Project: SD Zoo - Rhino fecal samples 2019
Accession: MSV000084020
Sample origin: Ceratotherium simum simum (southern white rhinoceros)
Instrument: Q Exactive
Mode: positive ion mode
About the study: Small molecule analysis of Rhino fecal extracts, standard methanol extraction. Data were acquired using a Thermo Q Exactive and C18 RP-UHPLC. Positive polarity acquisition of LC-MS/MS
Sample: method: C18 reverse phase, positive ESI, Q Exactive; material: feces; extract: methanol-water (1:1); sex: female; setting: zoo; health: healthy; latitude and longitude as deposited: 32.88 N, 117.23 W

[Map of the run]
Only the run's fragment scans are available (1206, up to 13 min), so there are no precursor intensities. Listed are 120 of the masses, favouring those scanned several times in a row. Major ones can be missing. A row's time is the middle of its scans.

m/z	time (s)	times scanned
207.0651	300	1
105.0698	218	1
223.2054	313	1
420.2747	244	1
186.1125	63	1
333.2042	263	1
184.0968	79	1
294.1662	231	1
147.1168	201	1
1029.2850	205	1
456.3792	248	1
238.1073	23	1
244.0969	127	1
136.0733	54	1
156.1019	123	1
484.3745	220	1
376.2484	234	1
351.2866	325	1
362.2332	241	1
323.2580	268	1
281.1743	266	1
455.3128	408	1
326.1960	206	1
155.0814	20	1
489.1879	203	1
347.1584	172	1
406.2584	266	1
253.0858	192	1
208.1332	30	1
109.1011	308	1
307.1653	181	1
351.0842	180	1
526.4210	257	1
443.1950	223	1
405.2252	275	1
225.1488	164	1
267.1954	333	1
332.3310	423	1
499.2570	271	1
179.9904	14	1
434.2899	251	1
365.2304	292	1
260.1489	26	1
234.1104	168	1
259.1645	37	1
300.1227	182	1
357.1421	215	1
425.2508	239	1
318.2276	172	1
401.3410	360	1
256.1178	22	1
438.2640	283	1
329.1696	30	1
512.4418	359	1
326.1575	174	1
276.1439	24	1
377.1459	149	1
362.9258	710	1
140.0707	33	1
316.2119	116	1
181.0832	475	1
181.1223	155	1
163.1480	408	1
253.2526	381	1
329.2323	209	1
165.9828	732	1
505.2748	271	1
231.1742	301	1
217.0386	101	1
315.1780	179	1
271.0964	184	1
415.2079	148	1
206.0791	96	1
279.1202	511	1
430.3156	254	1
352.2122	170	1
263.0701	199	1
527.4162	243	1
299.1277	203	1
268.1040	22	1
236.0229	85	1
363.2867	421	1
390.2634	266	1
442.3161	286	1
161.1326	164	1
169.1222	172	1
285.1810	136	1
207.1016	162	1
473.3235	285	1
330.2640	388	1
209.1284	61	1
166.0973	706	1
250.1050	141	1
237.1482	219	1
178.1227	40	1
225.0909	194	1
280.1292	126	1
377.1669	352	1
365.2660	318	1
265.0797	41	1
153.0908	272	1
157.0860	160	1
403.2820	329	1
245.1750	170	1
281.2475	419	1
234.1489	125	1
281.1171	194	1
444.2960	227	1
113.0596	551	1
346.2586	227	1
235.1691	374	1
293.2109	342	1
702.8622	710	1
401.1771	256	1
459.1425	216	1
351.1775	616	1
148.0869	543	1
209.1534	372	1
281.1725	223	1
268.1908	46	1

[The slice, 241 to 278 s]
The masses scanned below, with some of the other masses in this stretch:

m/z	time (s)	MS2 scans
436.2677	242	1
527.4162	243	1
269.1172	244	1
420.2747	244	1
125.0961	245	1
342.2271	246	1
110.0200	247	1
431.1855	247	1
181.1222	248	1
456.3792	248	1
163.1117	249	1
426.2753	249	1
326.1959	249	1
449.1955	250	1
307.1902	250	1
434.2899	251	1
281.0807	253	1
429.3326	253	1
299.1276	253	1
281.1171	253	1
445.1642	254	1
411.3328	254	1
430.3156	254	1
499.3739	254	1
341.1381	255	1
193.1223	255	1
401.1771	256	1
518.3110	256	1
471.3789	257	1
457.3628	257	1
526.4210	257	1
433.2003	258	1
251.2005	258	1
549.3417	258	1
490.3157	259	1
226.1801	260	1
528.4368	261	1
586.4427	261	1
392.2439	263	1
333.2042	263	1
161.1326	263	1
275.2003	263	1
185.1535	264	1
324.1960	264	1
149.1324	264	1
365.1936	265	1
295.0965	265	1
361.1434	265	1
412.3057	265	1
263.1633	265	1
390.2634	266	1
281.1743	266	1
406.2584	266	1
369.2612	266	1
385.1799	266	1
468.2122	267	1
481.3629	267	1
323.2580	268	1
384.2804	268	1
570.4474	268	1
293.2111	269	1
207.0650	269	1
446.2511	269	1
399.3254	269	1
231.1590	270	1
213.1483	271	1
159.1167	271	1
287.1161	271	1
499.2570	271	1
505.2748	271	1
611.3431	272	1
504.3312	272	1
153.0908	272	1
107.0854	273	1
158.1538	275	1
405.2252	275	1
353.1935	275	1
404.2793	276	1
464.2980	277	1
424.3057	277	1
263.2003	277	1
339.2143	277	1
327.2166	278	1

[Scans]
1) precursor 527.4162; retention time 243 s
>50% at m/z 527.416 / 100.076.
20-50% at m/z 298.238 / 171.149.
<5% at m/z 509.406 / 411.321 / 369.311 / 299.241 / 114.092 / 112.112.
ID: Peaks explained: 509.406 C28H53N4O4+, 411.321 C23H43N2O4+, 369.311 C21H41N2O3+, 298.238 C17H32NO3+, 171.149 C9H19N2O+, 100.076 C5H10NO+. C28H55N4O5+ fits the precursor's mass; [M+H]+ of C28H54N4O5. Structure not assigned.

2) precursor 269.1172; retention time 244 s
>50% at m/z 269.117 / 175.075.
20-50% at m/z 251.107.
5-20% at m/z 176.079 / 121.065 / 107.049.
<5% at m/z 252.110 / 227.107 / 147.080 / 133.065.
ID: Assigned ions: 251.107 C17H15O2+, 175.075 C11H11O2+, 121.065 C8H9O+. Ion formula C17H17O3+; adduct and structure open.

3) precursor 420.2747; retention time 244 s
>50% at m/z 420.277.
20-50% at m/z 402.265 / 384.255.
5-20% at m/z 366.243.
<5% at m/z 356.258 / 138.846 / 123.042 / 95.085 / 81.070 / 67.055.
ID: Neutral losses: H2O to 402.265, 2 H2O to 384.255, 3 H2O to 366.243, CH2O2 + H2O to 356.258. Fragments: 402.265 C24H36NO4+, 384.255 C24H34NO3+, 366.243 C24H32NO2+. [M+H]+ of C24H37NO5; best candidate, uncertain: Aspochalasin E, CC1=CC2C=C(C)C(C)C3C(CC(C)C)NC(=O)C23C(=O)CC(O)C(O)C(O)CC1.
Structure candidates for C24H37NO5 [M+H]+, most likely first: Aspochalasin E, CC1=CC2C=C(C)C(C)C3C(CC(C)C)NC(=O)C23C(=O)CC(O)C(O)C(O)CC1: 0.51 | Flavipesine B, CC(C)CC1NC(=O)C23C(C=C(CO)C(C)C12)C1C(C)(O)CCCC12CCC3(O)O2: 0.18 | CC1=CC2C(O)C(C)=C(C)C3C(CC(C)C)NC(=O)C23C(=O)CC(O)C(O)CCC1: 0.07 | CC1=CC2C3C(C(O)CCCC3(C)O)C(O)C(=O)C23C(=O)NC(CC(C)C)C3C1C: 0.05 | none of these: 0.19

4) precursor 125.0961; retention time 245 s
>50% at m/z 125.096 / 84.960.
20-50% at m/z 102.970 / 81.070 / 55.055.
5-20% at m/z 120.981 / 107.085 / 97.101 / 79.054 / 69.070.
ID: Neutral losses: H2O to 107.085, CO to 97.101, C2H6O to 79.054. Assigned ions: 107.085 C8H11+, 97.101 C7H13+, 81.070 C6H9+, 79.054 C6H7+, 69.070 C5H9+, 55.055 C4H7+. Likely formula C8H12O ([M+H]+, ion C8H13O+).

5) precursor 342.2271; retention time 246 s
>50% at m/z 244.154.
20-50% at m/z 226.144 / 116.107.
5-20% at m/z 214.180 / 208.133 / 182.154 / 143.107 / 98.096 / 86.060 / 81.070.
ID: Assigned product ions: 244.154 C12H22NO4+, 226.144 C12H20NO3+, 214.180 C12H24NO2+, 143.107 C8H15O2+, 116.107 C6H14NO+, 86.060 C4H8NO+. Ion formula probably C18H32NO5+.

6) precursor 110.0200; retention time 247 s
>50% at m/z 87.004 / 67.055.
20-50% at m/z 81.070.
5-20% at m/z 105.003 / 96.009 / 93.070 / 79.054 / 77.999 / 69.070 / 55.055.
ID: Formula: undetermined. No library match.

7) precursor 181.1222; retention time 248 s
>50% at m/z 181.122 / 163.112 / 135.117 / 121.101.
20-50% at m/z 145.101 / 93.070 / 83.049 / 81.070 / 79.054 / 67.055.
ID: Peaks explained: 163.112 C11H15O+, 145.101 C11H13+, 135.117 C10H15+, 121.101 C9H13+, 93.070 C7H9+, 79.054 C6H7+. Level 3: C11H16O2 | [M+H]+ | Dihydroactinidiolide or isomer | CC1(C)CCCC2(C)OC(=O)C=C12

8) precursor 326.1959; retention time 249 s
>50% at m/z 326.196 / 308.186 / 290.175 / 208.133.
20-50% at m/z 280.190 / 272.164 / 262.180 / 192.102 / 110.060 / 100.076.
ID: Ion formula C17H28NO5+; adduct and structure open.

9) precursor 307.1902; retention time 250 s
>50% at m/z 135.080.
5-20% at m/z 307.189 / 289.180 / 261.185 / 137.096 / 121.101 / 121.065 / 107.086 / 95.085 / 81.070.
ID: Peaks explained: 289.180 C18H25O3+, 137.096 C9H13O+, 135.080 C9H11O+, 121.065 C8H9O+. Ion formula C18H27O4+; adduct and structure open.

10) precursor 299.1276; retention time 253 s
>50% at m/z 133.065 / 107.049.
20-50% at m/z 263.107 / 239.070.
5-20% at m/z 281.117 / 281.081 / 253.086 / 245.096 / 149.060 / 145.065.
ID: Peaks explained: 281.117 C18H17O3+, 263.107 C18H15O2+, 133.065 C9H9O+, 107.049 C7H7O+. [M+H]+, C18H18O4, O=C1OCC(Cc2cccc(O)c2)C1Cc1cccc(O)c1, Enterolactone [level 2]

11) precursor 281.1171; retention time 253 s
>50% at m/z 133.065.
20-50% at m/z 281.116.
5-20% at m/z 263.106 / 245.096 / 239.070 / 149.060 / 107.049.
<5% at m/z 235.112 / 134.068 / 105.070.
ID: Appears at about the same time as scan 10, and the two masses fit one molecule, C18H18O4, as [M+H]+ there and [M+H-H2O]+ here. The ion is then C18H17O3+.

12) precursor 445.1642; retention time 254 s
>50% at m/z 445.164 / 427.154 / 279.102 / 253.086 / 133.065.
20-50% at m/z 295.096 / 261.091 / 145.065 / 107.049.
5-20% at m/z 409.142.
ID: Assigned ions: 253.086 C16H13O3+, 133.065 C9H9O+. Ion formula C27H25O6+; adduct and structure open.

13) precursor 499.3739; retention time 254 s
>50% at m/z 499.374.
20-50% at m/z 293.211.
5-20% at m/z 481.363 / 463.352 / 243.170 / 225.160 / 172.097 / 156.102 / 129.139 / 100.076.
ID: Peaks explained: 293.211 C18H29O3+, 243.170 C12H23N2O3+, 156.102 C8H14NO2+. Ion formula C27H51N2O6+; adduct and structure open.

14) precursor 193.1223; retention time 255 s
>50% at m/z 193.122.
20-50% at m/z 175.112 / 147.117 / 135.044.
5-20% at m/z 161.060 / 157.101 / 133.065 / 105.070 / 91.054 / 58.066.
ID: Assigned ions: 175.112 C12H15O+, 157.101 C12H13+, 147.117 C11H15+, 135.044 C8H7O2+, 133.065 C9H9O+, 105.070 C8H9+. Ion formula C12H17O2+; adduct and structure open.

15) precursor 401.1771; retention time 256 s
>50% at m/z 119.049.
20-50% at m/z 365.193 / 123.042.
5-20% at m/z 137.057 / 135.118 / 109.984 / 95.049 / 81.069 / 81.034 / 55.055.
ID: Low-mass fragments fit 95.049 C6H7O+, 81.069 C6H9+, 81.034 C5H5O+. Tentative formulas, best first: C17H30NaO9+, score 0.09. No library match.

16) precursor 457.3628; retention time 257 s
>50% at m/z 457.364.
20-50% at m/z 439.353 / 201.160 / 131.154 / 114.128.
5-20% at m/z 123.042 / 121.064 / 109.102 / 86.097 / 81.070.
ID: Fragments: 439.353 C25H47N2O4+, 201.160 C10H21N2O2+, 131.154 C7H19N2+, 114.128 C7H16N+. Level 4: C25H48N2O5 | [M+H]+.

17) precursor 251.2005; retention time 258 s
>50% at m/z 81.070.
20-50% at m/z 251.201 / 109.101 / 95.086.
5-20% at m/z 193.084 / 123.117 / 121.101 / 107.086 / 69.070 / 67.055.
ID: Peaks explained: 123.117 C9H15+, 109.101 C8H13+, 95.086 C7H11+, 81.070 C6H9+. Likely formula C16H26O2 ([M+H]+, ion C16H27O2+).

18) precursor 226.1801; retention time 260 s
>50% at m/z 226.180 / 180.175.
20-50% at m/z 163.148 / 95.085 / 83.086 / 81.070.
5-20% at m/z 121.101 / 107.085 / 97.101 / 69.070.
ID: Fragments: 180.175 C12H22N+, 163.148 C12H19+, 107.085 C8H11+, 95.085 C7H11+, 83.086 C6H11+, 81.070 C6H9+. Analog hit: FA 13:1;O2 | [M+H-H2O]+ | delta -0.9840 | +HN -O. That gives C13H24NO2+. Reads as O replaced by NH (such as acid to amide). The formula is firmer than the structure.

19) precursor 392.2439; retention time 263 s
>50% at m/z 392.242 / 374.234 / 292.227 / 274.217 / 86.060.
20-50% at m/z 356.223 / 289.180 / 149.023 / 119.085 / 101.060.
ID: Neutral losses: H2O to 374.234, 2 H2O to 356.223. Low-mass fragments fit 119.085 C9H11+, 101.060 C5H9O2+, 86.060 C4H8NO+. Formula: undetermined. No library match.

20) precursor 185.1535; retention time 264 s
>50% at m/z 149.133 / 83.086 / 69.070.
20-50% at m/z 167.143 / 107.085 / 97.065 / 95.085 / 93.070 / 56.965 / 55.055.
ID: Neutral losses: H2O to 167.143, 2 H2O to 149.133. Fragment formulas: 167.143 C11H19O+, 149.133 C11H17+, 107.085 C8H11+, 93.070 C7H9+, 83.086 C6H11+, 69.070 C5H9+. Likely delta-Undecalactone, CCCCCCC1CCCC(=O)O1 or a close isomer (C11H20O2, [M+H]+).
Structure candidates, most likely first: delta-Undecalactone, CCCCCCC1CCCC(=O)O1 as [M+H]+: 0.17 | 11-hydroxyundecanoic acid, O=C(O)CCCCCCCCCCO as [M+H-H2O]+: 0.06 | CCCCCCC1(C)CCC(=O)O1 as [M+H]+: 0.04 | none of these: 0.73

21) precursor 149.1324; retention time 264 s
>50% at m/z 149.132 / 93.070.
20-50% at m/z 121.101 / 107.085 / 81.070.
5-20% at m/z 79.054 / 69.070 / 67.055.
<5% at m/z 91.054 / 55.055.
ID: Elutes with scan 20, and the two masses fit one molecule, C11H20O2, as [M+H]+ there and [M+H-2H2O]+ here. So this ion is probably C11H17+.

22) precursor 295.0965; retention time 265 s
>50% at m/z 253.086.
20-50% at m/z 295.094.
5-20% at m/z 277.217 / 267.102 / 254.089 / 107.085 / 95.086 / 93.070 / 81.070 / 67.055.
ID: Peaks explained: 267.102 C17H15O3+, 253.086 C16H13O3+, 93.070 C7H9+, 81.070 C6H9+, 67.055 C5H7+. Ion formula C18H15O4+; adduct and structure open.

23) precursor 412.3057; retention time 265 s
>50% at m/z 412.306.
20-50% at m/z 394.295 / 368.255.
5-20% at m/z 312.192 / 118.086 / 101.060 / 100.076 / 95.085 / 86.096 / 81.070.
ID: Fragments: 394.295 C23H40NO4+, 118.086 C5H12NO2+, 101.060 C5H9O2+, 100.076 C5H10NO+, 86.096 C5H12N+, 81.070 C6H9+. Likely formula C23H41NO5 ([M+H]+, ion C23H42NO5+).

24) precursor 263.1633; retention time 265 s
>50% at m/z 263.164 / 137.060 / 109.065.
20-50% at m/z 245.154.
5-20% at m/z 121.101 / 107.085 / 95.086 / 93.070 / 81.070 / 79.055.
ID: Assigned ions: 245.154 C16H21O2+, 137.060 C8H9O2+, 109.065 C7H9O+, 107.085 C8H11+, 95.086 C7H11+, 81.070 C6H9+. Ion formula probably C16H23O3+.

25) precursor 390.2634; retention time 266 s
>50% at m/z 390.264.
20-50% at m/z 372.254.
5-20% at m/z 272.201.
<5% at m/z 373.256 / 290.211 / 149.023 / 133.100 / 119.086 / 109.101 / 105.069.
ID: Fragment formulas: 372.254 C23H34NO3+, 290.211 C18H28NO2+, 272.201 C18H26NO+. Likely formula C23H35NO4 ([M+H]+, ion C23H36NO4+).

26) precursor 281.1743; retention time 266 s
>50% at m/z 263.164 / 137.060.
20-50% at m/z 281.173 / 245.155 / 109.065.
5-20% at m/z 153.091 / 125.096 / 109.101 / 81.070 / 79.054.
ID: Peaks explained: 263.164 C16H23O3+, 137.060 C8H9O2+, 109.065 C7H9O+. Ion formula C16H25O4+; adduct and structure open.

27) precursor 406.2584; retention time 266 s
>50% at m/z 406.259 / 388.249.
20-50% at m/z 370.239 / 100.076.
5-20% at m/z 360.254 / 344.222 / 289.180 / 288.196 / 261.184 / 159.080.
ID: Fragment formulas: 388.249 C23H34NO4+, 360.254 C22H34NO3+, 289.180 C18H25O3+, 261.184 C17H25O2+, 159.080 C11H11O+, 100.076 C5H10NO+. Ion formula C23H36NO5+; adduct and structure open.

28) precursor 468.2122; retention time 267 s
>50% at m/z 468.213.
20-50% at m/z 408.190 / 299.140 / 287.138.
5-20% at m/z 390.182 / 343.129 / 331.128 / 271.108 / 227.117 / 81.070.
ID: Assigned product ions: 299.140 C17H19N2O3+, 287.138 C16H19N2O3+, 271.108 C15H15N2O3+. Likely formula C25H29N3O6 ([M+H]+, ion C25H30N3O6+).
Structure candidates for C25H29N3O6 [M+H]+, most likely first: CCC1=C(C)C(=Cc2[nH]c(C=C3NC(=O)C(C)=C3CCC(=O)O)c(CCC(=O)O)c2C)NC1=O (in silico): 0.10 | CCC1=C(C)C(=O)NC1=Cc1[nH]c(C=C2NC(=O)C(C)=C2CCC(=O)O)c(CCC(=O)O)c1C (in silico): 0.03 | none of these: 0.87

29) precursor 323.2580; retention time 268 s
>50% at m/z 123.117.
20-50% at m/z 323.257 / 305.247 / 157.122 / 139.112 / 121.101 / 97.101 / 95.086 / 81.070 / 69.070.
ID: Assigned product ions: 139.112 C9H15O+, 123.117 C9H15+, 81.070 C6H9+, 69.070 C5H9+. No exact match. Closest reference: FA 18:1;O2 ([M+H-H2O]+ 297.2424), shifted by +26.0157 (+C2H2). Ion formula C20H35O3+. The link is tentative.

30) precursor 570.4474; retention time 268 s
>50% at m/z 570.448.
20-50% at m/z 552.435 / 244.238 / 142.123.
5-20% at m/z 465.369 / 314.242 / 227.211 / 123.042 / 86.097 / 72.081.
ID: Fragments: 244.238 C13H30N3O+, 142.123 C8H16NO+, 72.081 C4H10N+. Ion formula C31H60N3O6+; adduct and structure open.

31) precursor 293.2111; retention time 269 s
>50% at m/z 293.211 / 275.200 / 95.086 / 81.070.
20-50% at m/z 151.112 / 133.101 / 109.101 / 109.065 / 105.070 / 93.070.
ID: Peaks explained: 275.200 C18H27O2+, 95.086 C7H11+, 81.070 C6H9+. Ion formula C18H29O3+; adduct and structure open. Likely class: Fatty Acyls.

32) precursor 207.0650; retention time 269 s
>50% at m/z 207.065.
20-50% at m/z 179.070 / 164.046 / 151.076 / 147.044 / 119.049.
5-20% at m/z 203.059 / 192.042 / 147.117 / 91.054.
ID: Fragments: 179.070 C10H11O3+, 151.076 C9H11O2+, 147.044 C9H7O2+, 119.049 C8H7O+. Likely formula C11H10O4 ([M+H]+, ion C11H11O4+).

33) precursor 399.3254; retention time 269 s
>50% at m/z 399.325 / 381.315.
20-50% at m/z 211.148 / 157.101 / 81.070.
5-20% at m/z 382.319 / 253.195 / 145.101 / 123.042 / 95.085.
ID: Peaks explained: 381.315 C27H41O+, 211.148 C16H19+, 81.070 C6H9+. Ion formula C27H43O2+; adduct and structure open.
Structure candidates for C27H46O4 [M+H-2H2O]+, most likely first: CC(CO)CCCC(C)C1CCC2C3C(O)C=C4CC(O)CCC4(C)C3CC(O)C12C: 0.19 | none of these: 0.81

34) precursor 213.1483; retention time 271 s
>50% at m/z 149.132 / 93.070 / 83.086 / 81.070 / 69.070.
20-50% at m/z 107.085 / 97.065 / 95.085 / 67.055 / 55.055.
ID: Assigned ions: 149.132 C11H17+, 107.085 C8H11+, 93.070 C7H9+, 83.086 C6H11+, 81.070 C6H9+, 69.070 C5H9+. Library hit: Dodecanedioic acid; C12H22O4; [M+H-H2O]+; O=C(O)CCCCCCCCCCC(=O)O. Branching and double-bond position are not determined by this spectrum.

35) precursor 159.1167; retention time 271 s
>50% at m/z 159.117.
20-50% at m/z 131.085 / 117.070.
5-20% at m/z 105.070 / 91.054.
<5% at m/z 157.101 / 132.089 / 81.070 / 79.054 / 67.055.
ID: Peaks explained: 131.085 C10H11+, 117.070 C9H9+, 105.070 C8H9+, 91.054 C7H7+, 81.070 C6H9+, 79.054 C6H7+. Ion formula C12H15+; adduct and structure open.

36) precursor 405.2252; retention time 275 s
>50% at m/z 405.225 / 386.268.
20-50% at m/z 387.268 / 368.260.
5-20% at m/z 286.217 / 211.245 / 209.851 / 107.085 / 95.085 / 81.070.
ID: Low-mass fragments fit 107.085 C8H11+, 95.085 C7H11+, 81.070 C6H9+. Formula: undetermined. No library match.

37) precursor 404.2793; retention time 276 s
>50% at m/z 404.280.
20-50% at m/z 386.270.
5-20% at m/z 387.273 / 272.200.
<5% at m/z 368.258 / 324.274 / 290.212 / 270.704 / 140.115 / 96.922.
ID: Assigned product ions: 386.270 C24H36NO3+, 368.258 C24H34NO2+, 290.212 C18H28NO2+, 272.200 C18H26NO+. Ion formula probably C24H38NO4+.

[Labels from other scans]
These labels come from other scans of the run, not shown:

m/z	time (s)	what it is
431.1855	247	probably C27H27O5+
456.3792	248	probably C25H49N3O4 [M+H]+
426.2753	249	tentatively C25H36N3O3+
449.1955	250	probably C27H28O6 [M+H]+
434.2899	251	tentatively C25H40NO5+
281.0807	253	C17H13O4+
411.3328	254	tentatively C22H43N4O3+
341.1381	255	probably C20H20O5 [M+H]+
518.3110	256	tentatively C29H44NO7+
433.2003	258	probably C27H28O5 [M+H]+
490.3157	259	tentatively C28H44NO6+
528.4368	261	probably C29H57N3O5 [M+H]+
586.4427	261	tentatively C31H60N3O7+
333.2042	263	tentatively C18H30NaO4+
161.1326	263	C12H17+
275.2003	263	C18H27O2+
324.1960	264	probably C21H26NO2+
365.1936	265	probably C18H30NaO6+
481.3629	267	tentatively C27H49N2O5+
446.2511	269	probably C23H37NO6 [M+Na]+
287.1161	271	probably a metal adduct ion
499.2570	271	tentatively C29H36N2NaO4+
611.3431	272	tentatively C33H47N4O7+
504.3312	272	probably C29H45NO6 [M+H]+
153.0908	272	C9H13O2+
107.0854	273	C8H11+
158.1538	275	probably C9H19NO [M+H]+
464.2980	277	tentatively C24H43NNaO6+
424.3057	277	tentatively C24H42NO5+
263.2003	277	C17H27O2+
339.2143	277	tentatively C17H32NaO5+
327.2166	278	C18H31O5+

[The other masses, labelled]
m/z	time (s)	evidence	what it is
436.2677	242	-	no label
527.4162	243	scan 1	probably C28H54N4O5 [M+H]+
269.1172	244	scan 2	C17H17O3+
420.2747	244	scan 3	tentatively Aspochalasin E, C24H37NO5 [M+H]+
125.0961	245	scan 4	probably C8H12O [M+H]+
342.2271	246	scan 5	tentatively C18H32NO5+
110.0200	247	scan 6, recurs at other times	no label (perhaps background, or a peak's tail)
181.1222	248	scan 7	tentatively Dihydroactinidiolide or an isomer, C11H16O2 [M+H]+
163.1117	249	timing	probably [M+H-H2O]+ of the molecule that gives 181.1222 (tentatively Dihydroactinidiolide or an isomer)
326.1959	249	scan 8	C17H28NO5+
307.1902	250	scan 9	C18H27O4+
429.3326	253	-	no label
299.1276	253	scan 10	putatively Enterolactone, C18H18O4 [M+H]+
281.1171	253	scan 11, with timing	probably [M+H-H2O]+ of the molecule that gives 299.1276 (putatively Enterolactone)
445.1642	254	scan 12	C27H25O6+
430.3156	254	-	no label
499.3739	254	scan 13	C27H51N2O6+
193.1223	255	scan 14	C12H17O2+
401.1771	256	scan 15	no label
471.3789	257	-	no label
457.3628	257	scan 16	probably C25H48N2O5 [M+H]+
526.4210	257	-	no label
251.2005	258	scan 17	probably C16H26O2 [M+H]+
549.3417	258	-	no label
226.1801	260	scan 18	C13H24NO2+
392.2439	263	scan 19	no label
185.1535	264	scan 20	likely delta-Undecalactone or an isomer, C11H20O2 [M+H]+
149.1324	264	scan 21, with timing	probably [M+H-2H2O]+ of the molecule that gives 185.1535 (likely delta-Undecalactone or an isomer)
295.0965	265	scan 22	C18H15O4+
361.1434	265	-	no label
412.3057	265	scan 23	probably C23H41NO5 [M+H]+
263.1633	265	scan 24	tentatively C16H23O3+
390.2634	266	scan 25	probably C23H35NO4 [M+H]+
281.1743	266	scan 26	C16H25O4+
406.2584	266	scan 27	C23H36NO5+
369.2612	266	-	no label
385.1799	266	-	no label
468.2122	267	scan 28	probably C25H29N3O6 [M+H]+
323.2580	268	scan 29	C20H35O3+
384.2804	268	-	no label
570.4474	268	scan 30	C31H60N3O6+
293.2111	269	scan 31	C18H29O3+
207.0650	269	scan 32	probably C11H10O4 [M+H]+
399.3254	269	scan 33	C27H43O2+
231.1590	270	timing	probably [M+H]+ of the molecule that gives 213.1483 (putatively Dodecanedioic acid or an isomer)
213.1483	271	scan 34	putatively Dodecanedioic acid or an isomer, C12H22O4 [M+H-H2O]+
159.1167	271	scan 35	C12H15+
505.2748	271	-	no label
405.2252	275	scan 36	no label
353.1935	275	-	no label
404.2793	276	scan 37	tentatively C24H38NO4+

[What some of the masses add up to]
- At 248 s, 2 masses probably come from one molecule, tentatively Dihydroactinidiolide or an isomer (C11H16O2): 181.1222 [M+H]+ and 163.1117 [M+H-H2O]+.
- At 253 s, 2 masses probably come from one molecule, putatively Enterolactone (C18H18O4): 299.1276 [M+H]+ and 281.1171 [M+H-H2O]+.
- At 264 s, 2 masses probably come from one molecule, likely delta-Undecalactone or an isomer (C11H20O2): 185.1535 [M+H]+ and 149.1324 [M+H-2H2O]+.
- At 271 s, 2 masses probably come from one molecule, putatively Dodecanedioic acid or an isomer (C12H22O4): 213.1483 [M+H-H2O]+ and 231.1590 [M+H]+.